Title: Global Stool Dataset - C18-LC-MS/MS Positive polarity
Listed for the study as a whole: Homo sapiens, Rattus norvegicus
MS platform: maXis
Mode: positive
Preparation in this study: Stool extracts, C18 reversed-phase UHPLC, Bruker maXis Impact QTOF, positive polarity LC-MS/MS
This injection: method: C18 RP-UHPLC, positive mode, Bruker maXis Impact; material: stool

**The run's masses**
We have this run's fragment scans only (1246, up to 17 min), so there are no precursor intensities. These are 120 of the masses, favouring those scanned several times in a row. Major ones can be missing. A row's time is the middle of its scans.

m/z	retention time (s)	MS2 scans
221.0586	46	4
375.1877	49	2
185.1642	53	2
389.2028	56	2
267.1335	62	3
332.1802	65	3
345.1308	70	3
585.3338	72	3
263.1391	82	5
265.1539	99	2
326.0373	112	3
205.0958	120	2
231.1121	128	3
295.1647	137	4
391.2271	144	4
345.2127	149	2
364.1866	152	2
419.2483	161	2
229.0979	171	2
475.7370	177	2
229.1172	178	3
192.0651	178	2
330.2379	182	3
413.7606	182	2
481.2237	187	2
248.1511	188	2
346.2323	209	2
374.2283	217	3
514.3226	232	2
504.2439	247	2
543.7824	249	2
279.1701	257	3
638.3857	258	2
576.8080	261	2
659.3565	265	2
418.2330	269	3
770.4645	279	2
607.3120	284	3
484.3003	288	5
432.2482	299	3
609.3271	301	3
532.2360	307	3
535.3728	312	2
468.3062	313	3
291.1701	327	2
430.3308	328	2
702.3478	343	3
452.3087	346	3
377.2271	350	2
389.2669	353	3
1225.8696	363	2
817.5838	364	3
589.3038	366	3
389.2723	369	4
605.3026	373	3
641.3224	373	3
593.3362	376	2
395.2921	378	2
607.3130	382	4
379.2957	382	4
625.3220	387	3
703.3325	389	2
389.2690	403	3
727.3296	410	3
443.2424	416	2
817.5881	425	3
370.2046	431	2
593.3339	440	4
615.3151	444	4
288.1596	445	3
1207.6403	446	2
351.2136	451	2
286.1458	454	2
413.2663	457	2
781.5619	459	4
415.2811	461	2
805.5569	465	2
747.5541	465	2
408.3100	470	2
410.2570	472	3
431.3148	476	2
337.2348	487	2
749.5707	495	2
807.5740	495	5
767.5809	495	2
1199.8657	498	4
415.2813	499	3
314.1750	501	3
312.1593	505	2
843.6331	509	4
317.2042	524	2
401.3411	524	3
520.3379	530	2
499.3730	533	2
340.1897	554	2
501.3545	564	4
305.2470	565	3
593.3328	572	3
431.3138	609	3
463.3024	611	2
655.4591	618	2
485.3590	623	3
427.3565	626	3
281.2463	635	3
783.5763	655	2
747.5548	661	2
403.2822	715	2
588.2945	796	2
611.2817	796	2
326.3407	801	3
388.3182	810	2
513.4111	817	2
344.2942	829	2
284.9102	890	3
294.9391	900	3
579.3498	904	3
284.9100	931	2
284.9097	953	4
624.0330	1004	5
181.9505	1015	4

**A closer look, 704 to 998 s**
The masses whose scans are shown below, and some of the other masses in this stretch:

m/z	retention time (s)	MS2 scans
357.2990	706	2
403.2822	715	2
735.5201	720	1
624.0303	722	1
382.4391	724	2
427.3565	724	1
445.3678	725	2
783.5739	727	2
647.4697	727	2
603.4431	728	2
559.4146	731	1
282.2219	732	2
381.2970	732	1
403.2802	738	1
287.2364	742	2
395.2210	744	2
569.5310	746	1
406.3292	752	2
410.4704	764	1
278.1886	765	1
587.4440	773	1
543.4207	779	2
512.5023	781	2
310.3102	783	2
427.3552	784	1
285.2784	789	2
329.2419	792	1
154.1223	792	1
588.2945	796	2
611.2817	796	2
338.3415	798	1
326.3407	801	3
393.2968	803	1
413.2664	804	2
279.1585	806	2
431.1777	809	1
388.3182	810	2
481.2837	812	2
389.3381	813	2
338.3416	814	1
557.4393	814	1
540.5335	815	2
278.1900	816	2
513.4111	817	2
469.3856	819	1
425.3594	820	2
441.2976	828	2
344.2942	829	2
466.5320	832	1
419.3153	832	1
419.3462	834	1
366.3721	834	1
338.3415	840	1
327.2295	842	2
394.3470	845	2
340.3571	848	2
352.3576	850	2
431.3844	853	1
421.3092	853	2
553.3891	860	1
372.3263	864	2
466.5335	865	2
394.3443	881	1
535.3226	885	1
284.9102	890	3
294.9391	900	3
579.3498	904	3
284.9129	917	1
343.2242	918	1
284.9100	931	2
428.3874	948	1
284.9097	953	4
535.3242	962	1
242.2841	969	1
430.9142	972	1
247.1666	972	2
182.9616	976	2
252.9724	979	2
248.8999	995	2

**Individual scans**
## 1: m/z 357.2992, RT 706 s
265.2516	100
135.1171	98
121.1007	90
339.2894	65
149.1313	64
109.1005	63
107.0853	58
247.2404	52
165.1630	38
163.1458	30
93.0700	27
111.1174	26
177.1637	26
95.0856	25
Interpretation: Level 3: C21H40O4 | [M+H]+ | MG 18:1 or isomer.
Peak assignments:
- 339.2894 = C21H39O3+
- 265.2516 = C18H33O+
- 247.2404 = C18H31+
- 177.1637 = C13H21+
- 165.1630 = C12H21+
- 149.1313 = C11H17+
- 135.1171 = C10H15+
- 121.1007 = C9H13+
- 111.1174 = C8H15+
- 109.1005 = C8H13+
- 107.0853 = C8H11+
- 95.0856 = C7H11+
- 93.0700 = C7H9+

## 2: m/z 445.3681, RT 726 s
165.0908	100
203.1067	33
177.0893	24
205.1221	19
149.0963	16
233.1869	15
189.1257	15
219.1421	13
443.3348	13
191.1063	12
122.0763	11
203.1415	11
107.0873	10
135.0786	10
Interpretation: Ion formula C29H49O3+; adduct and structure open. Class: Prenol lipids.
Peak assignments:
- 205.1221 = C13H17O2+
- 203.1415 = C14H19O+
- 203.1067 = C13H15O2+
- 191.1063 = C12H15O2+
- 189.1257 = C13H17O+
- 177.0893 = C11H13O2+
- 165.0908 = C10H13O2+
- 149.0963 = C10H13O+

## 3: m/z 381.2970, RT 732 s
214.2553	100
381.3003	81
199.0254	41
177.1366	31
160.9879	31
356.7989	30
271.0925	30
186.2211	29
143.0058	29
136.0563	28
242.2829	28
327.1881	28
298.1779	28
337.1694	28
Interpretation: Unknown.

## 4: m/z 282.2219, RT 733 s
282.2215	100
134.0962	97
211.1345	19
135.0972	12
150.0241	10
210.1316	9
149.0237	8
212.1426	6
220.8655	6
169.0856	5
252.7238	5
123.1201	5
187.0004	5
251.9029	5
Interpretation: Likely formula C20H27N ([M+H]+, ion C20H28N+).
Possible structures for C20H27N [M+H]+ (probability):
- 0.37 DBDPA, CC(C)(C)c1ccc(Nc2ccc(C(C)(C)C)cc2)cc1
- 0.15 N-phenyl-4-(2,4,4-trimethylpentan-2-yl)aniline, CC(C)(C)CC(C)(C)c1ccc(Nc2ccccc2)cc1
- 0.48 something else
Peak assignments:
- 282.2215 = C20H28N+ (precursor)
- 212.1426 = C15H18N+
- 211.1345 = C15H17N+•
- 134.0962 = C9H12N+

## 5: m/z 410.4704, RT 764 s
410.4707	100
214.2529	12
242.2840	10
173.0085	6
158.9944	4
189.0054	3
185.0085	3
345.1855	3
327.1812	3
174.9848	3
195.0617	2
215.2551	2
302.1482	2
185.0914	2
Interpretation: Best ion formula, uncertain: C28H60N+.

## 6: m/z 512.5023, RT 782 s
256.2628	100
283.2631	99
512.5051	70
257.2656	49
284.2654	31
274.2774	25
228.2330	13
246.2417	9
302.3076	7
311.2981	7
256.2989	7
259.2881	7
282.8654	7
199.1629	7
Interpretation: Best ion formula, uncertain: C32H66NO3+. A better scan would help confirm this.
Peak assignments:
- 512.5051 = C32H66NO3+ (precursor)
- 283.2631 = C18H35O2+
- 256.2989 = C17H38N+
- 256.2628 = C16H34NO+
- 246.2417 = C14H32NO2+
- 228.2330 = C14H30NO+

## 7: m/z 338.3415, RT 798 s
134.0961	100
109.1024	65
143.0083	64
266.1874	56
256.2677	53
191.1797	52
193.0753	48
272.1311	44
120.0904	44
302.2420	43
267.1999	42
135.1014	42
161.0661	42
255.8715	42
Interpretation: Best ion formula, uncertain: C22H44NO+.

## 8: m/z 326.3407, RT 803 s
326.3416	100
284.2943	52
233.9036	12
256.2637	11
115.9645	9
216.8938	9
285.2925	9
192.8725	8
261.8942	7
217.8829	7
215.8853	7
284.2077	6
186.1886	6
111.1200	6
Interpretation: Best ion formula, uncertain: C21H44NO+.

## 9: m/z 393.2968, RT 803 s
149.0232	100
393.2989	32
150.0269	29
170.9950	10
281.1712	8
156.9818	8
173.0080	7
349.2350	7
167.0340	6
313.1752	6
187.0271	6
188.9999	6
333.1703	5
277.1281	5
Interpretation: Best ion formula, uncertain: C24H41O4+. A better scan would help confirm this.
Peak assignments:
- 393.2989 = C24H41O4+ (precursor)
- 349.2350 = C21H33O4+
- 167.0340 = C8H7O4+
- 149.0232 = C8H5O3+

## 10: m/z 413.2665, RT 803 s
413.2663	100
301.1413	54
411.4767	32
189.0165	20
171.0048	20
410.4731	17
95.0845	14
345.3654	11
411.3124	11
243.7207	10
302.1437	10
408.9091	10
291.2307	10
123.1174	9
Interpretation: Best ion formula, uncertain: C24H38NaO4+.

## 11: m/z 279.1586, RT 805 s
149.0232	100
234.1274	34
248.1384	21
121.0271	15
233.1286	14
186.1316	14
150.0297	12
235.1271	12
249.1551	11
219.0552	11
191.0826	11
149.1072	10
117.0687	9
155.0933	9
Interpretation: Likely formula C16H22O4 ([M+H]+, ion C16H23O4+).
Possible structures for C16H22O4 [M+H]+ (probability):
- 0.11 Dibutyl phthalate, CCCCOC(=O)c1ccccc1C(=O)OCCCC
- 0.05 Octyl hydrogen phthalate, CCCCCCCCOC(=O)c1ccccc1C(=O)O
- 0.04 2-Methyl butyl propyl phthalate, CCCOC(=O)c1ccccc1C(=O)OCC(C)CC
- 0.04 Butyl isobutyl phthalate, CCCCOC(=O)c1ccccc1C(=O)OCC(C)C
- 0.76 something else
Peak assignments:
- 248.1384 = C15H20O3+•
- 150.0297 = C8H6O3+•
- 149.0232 = C8H5O3+
- 121.0271 = C7H5O2+
- 117.0687 = C9H9+

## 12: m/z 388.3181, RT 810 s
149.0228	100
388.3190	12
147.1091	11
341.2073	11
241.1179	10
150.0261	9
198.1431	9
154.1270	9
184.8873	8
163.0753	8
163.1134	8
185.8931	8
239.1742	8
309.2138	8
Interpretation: Best ion formula, uncertain: C25H42NO2+. A better scan would help confirm this. Some main peaks are unassigned, so the spectrum may be mixed.

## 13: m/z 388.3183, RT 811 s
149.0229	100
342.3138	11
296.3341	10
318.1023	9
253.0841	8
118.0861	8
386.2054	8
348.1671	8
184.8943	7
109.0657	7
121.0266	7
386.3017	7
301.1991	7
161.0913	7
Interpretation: Best ion formula, uncertain: C25H42NO2+. A better scan would help confirm this. Some main peaks are unassigned, so the spectrum may be mixed.

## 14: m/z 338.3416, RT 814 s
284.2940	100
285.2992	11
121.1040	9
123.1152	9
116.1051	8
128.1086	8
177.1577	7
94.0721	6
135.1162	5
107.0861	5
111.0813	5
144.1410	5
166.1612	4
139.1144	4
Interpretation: Likely formula C22H43NO ([M+H]+, ion C22H44NO+). Class: Fatty Acyls.
Peak assignments:
- 284.2940 = C18H38NO+
- 135.1162 = C10H15+
- 111.0813 = C7H11O+
- 107.0861 = C8H11+

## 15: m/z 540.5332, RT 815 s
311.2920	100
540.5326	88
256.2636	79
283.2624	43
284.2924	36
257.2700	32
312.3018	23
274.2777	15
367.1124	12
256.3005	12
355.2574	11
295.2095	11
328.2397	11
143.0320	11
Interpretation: Best ion formula, uncertain: C34H70NO3+.
Peak assignments:
- 540.5326 = C34H70NO3+ (precursor)
- 311.2920 = C20H39O2+
- 284.2924 = C18H38NO+
- 283.2624 = C18H35O2+
- 256.3005 = C17H38N+
- 256.2636 = C16H34NO+

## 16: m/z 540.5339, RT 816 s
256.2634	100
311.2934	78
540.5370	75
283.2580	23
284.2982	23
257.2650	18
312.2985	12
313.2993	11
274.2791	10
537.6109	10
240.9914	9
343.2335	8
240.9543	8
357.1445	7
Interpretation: Best ion formula, uncertain: C34H70NO3+. A better scan would help confirm this.
Peak assignments:
- 540.5370 = C34H70NO3+ (precursor)
- 311.2934 = C20H39O2+
- 256.2634 = C16H34NO+

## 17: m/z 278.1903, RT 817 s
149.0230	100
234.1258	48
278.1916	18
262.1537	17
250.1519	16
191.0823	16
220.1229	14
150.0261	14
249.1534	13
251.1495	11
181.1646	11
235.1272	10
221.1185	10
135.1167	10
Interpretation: Best ion formula, uncertain: C20H24N+. Some main peaks are unassigned, so the spectrum may be mixed.

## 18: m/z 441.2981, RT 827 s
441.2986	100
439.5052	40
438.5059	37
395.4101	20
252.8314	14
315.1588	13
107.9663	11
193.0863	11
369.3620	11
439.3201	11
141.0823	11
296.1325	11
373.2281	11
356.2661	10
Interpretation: Best ion formula, uncertain: C26H42NaO4+. Another ion of the same compound would help confirm this. Some main peaks are unassigned, so the spectrum may be mixed.

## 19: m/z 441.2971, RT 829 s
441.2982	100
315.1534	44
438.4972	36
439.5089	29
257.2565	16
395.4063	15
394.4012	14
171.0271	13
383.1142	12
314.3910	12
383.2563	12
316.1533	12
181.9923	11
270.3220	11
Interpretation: Best ion formula, uncertain: C26H42NaO4+. Some main peaks are unassigned, so the spectrum may be mixed.

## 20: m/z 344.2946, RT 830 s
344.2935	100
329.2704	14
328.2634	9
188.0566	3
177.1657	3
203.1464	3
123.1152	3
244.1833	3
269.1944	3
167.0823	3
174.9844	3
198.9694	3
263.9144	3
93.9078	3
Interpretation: Best ion formula, uncertain: C23H38NO+.

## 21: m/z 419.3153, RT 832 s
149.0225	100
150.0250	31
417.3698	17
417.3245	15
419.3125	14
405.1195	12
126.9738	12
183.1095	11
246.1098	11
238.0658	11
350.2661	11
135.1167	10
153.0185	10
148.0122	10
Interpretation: Best ion formula, uncertain: C26H43O4+.

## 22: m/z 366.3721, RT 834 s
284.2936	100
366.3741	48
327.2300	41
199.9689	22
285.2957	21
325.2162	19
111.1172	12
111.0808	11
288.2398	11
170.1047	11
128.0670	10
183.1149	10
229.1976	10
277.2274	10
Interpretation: Best ion formula, uncertain: C24H48NO+.

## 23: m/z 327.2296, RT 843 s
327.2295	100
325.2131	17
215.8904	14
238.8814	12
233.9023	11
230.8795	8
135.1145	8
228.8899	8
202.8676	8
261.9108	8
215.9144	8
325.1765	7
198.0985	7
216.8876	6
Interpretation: Best ion formula, uncertain: C22H31O2+. A better scan would help confirm this.

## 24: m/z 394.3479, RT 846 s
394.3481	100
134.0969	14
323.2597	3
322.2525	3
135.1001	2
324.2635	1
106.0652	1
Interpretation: Likely DODPA, CC(C)(C)CC(C)(C)c1ccc(Nc2ccc(C(C)(C)CC(C)(C)C)cc2)cc1 (C28H43N, [M+H]+). Class: Benzene and substituted derivatives.
Possible structures for C28H43N [M+H]+ (probability):
- 0.71 DODPA, CC(C)(C)CC(C)(C)c1ccc(Nc2ccc(C(C)(C)CC(C)(C)C)cc2)cc1
- 0.12 CCCCCC(C)(C)c1ccc(Nc2ccc(C(C)(C)CCCCC)cc2)cc1
- 0.04 CCC(C)(C)C(C)(C)c1ccc(Nc2ccc(C(C)(C)C(C)(C)CC)cc2)cc1
- 0.13 something else
Peak assignments:
- 394.3481 = C28H44N+ (precursor)
- 323.2597 = C23H33N+•
- 322.2525 = C23H32N+ (*C(C)(C)c1ccc(Nc2ccc(C(C)(C)CC(C)(C)C)cc2)cc1)
- 134.0969 = C9H12N+
- 106.0652 = C7H8N+

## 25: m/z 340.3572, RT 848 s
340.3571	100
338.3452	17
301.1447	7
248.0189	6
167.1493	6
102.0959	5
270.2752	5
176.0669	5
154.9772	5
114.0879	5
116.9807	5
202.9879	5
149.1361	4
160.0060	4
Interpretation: No confident match or formula.

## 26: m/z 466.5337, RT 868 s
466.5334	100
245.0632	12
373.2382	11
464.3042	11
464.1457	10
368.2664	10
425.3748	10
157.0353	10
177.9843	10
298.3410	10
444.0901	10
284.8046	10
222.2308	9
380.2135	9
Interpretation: Best ion formula, uncertain: C32H68N+.

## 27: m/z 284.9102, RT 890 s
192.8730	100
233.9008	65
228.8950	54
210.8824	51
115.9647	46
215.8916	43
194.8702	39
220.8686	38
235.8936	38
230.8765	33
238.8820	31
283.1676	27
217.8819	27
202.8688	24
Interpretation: Reads as inorganic or metal-containing ion.

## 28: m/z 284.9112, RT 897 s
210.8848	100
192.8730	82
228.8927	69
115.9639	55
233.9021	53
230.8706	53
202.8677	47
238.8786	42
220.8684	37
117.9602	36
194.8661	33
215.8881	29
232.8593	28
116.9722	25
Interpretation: Reads as inorganic or metal-containing ion.

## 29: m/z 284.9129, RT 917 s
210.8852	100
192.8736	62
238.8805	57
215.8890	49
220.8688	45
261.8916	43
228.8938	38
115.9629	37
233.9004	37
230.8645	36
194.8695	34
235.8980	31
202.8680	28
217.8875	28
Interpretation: Reads as inorganic or metal-containing ion.

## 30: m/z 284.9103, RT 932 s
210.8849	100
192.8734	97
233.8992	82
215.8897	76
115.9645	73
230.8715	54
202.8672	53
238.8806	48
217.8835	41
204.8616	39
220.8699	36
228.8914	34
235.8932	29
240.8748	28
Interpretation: Reads as inorganic or metal-containing ion.

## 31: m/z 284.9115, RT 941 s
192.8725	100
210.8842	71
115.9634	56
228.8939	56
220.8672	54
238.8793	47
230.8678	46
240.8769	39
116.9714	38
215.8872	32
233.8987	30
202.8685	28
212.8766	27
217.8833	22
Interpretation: Reads as inorganic or metal-containing ion.

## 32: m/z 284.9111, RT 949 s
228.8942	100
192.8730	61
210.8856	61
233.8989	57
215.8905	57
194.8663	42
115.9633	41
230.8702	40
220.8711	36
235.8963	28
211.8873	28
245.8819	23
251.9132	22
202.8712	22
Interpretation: Reads as inorganic or metal-containing ion.

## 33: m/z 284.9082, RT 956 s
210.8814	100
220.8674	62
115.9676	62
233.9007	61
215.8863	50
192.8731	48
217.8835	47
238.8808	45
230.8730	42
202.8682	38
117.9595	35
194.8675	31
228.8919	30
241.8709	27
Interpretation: Reads as inorganic or metal-containing ion.

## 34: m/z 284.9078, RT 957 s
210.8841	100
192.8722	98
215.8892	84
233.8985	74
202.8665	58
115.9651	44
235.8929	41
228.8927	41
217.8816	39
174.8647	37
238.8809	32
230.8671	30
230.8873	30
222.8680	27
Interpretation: Reads as inorganic or metal-containing ion.

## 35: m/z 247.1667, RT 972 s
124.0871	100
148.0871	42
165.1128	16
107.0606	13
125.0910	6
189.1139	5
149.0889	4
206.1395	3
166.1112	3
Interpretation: Best ion formula, uncertain: C12H19N6+.
Peak assignments:
- 189.1139 = C10H13N4+
- 165.1128 = C8H13N4+
- 148.0871 = C8H10N3+
- 124.0871 = C6H10N3+
- 107.0606 = C6H7N2+

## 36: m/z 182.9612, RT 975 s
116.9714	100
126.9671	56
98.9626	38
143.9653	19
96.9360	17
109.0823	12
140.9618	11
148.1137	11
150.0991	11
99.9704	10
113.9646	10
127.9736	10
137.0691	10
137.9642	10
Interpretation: Reads as inorganic or metal-containing ion.

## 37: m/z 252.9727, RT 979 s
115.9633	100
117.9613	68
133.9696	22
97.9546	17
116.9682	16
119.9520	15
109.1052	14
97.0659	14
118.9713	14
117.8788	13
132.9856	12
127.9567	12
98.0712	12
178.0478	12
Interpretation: Reads as inorganic or metal-containing ion. A better scan would help confirm this.

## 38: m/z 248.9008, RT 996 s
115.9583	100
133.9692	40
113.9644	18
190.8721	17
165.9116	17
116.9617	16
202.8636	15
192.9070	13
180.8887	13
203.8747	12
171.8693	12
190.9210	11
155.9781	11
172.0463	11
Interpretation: Reads as inorganic or metal-containing ion. A better scan would help confirm this.

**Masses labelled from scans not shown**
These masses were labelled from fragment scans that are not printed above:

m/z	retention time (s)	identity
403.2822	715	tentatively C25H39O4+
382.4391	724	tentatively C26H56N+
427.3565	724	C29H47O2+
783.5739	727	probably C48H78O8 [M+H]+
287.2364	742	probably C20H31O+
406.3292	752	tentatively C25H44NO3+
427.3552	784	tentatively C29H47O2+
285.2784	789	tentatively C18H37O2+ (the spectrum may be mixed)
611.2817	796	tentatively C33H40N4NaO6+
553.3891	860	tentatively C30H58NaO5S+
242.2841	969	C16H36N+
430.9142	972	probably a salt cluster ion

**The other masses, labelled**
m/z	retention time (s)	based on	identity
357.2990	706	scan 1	tentatively MG 18:1 or an isomer, C21H40O4 [M+H]+
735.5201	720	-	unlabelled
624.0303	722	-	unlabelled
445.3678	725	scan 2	C29H49O3+
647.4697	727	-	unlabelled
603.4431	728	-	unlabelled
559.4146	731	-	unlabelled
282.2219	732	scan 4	probably C20H27N [M+H]+
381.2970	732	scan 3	unlabelled
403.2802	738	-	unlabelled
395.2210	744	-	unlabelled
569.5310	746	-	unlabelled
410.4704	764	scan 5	tentatively C28H60N+
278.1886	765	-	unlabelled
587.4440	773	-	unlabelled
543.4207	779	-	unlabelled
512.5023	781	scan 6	tentatively C32H66NO3+
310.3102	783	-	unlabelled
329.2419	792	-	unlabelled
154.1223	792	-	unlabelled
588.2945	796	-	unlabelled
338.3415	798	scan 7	tentatively C22H44NO+
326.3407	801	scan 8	tentatively C21H44NO+
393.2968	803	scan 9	tentatively C24H41O4+
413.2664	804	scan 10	tentatively C24H38NaO4+
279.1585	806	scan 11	probably C16H22O4 [M+H]+
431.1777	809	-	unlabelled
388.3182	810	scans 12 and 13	tentatively C25H42NO2+ (the spectrum may be mixed)
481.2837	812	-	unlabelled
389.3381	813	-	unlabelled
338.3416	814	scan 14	probably C22H43NO [M+H]+
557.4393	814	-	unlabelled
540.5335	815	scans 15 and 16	tentatively C34H70NO3+
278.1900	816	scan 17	tentatively C20H24N+ (the spectrum may be mixed)
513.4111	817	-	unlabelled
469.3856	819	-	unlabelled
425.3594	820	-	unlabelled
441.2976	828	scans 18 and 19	tentatively C26H42NaO4+ (the spectrum may be mixed)
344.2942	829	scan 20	tentatively C23H38NO+
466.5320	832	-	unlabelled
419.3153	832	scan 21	tentatively C26H43O4+
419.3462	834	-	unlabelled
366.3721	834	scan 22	tentatively C24H48NO+
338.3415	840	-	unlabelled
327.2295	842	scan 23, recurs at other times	tentatively C22H31O2+ (perhaps background, or a peak's tail)
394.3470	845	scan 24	likely DODPA, C28H43N [M+H]+, usually a lab contaminant
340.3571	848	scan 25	unlabelled
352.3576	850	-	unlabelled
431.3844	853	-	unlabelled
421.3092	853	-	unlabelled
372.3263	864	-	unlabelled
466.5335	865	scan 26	tentatively C32H68N+
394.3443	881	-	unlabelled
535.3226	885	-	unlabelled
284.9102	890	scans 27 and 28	probably an inorganic or metal-containing ion
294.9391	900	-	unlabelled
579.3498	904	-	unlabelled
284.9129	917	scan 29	probably an inorganic or metal-containing ion
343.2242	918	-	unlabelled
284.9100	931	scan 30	probably an inorganic or metal-containing ion
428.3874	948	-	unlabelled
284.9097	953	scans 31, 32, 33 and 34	probably an inorganic or metal-containing ion
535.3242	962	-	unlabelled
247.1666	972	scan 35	tentatively C12H19N6+
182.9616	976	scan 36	probably an inorganic or metal-containing ion
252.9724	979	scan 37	probably an inorganic or metal-containing ion
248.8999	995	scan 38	probably an inorganic or metal-containing ion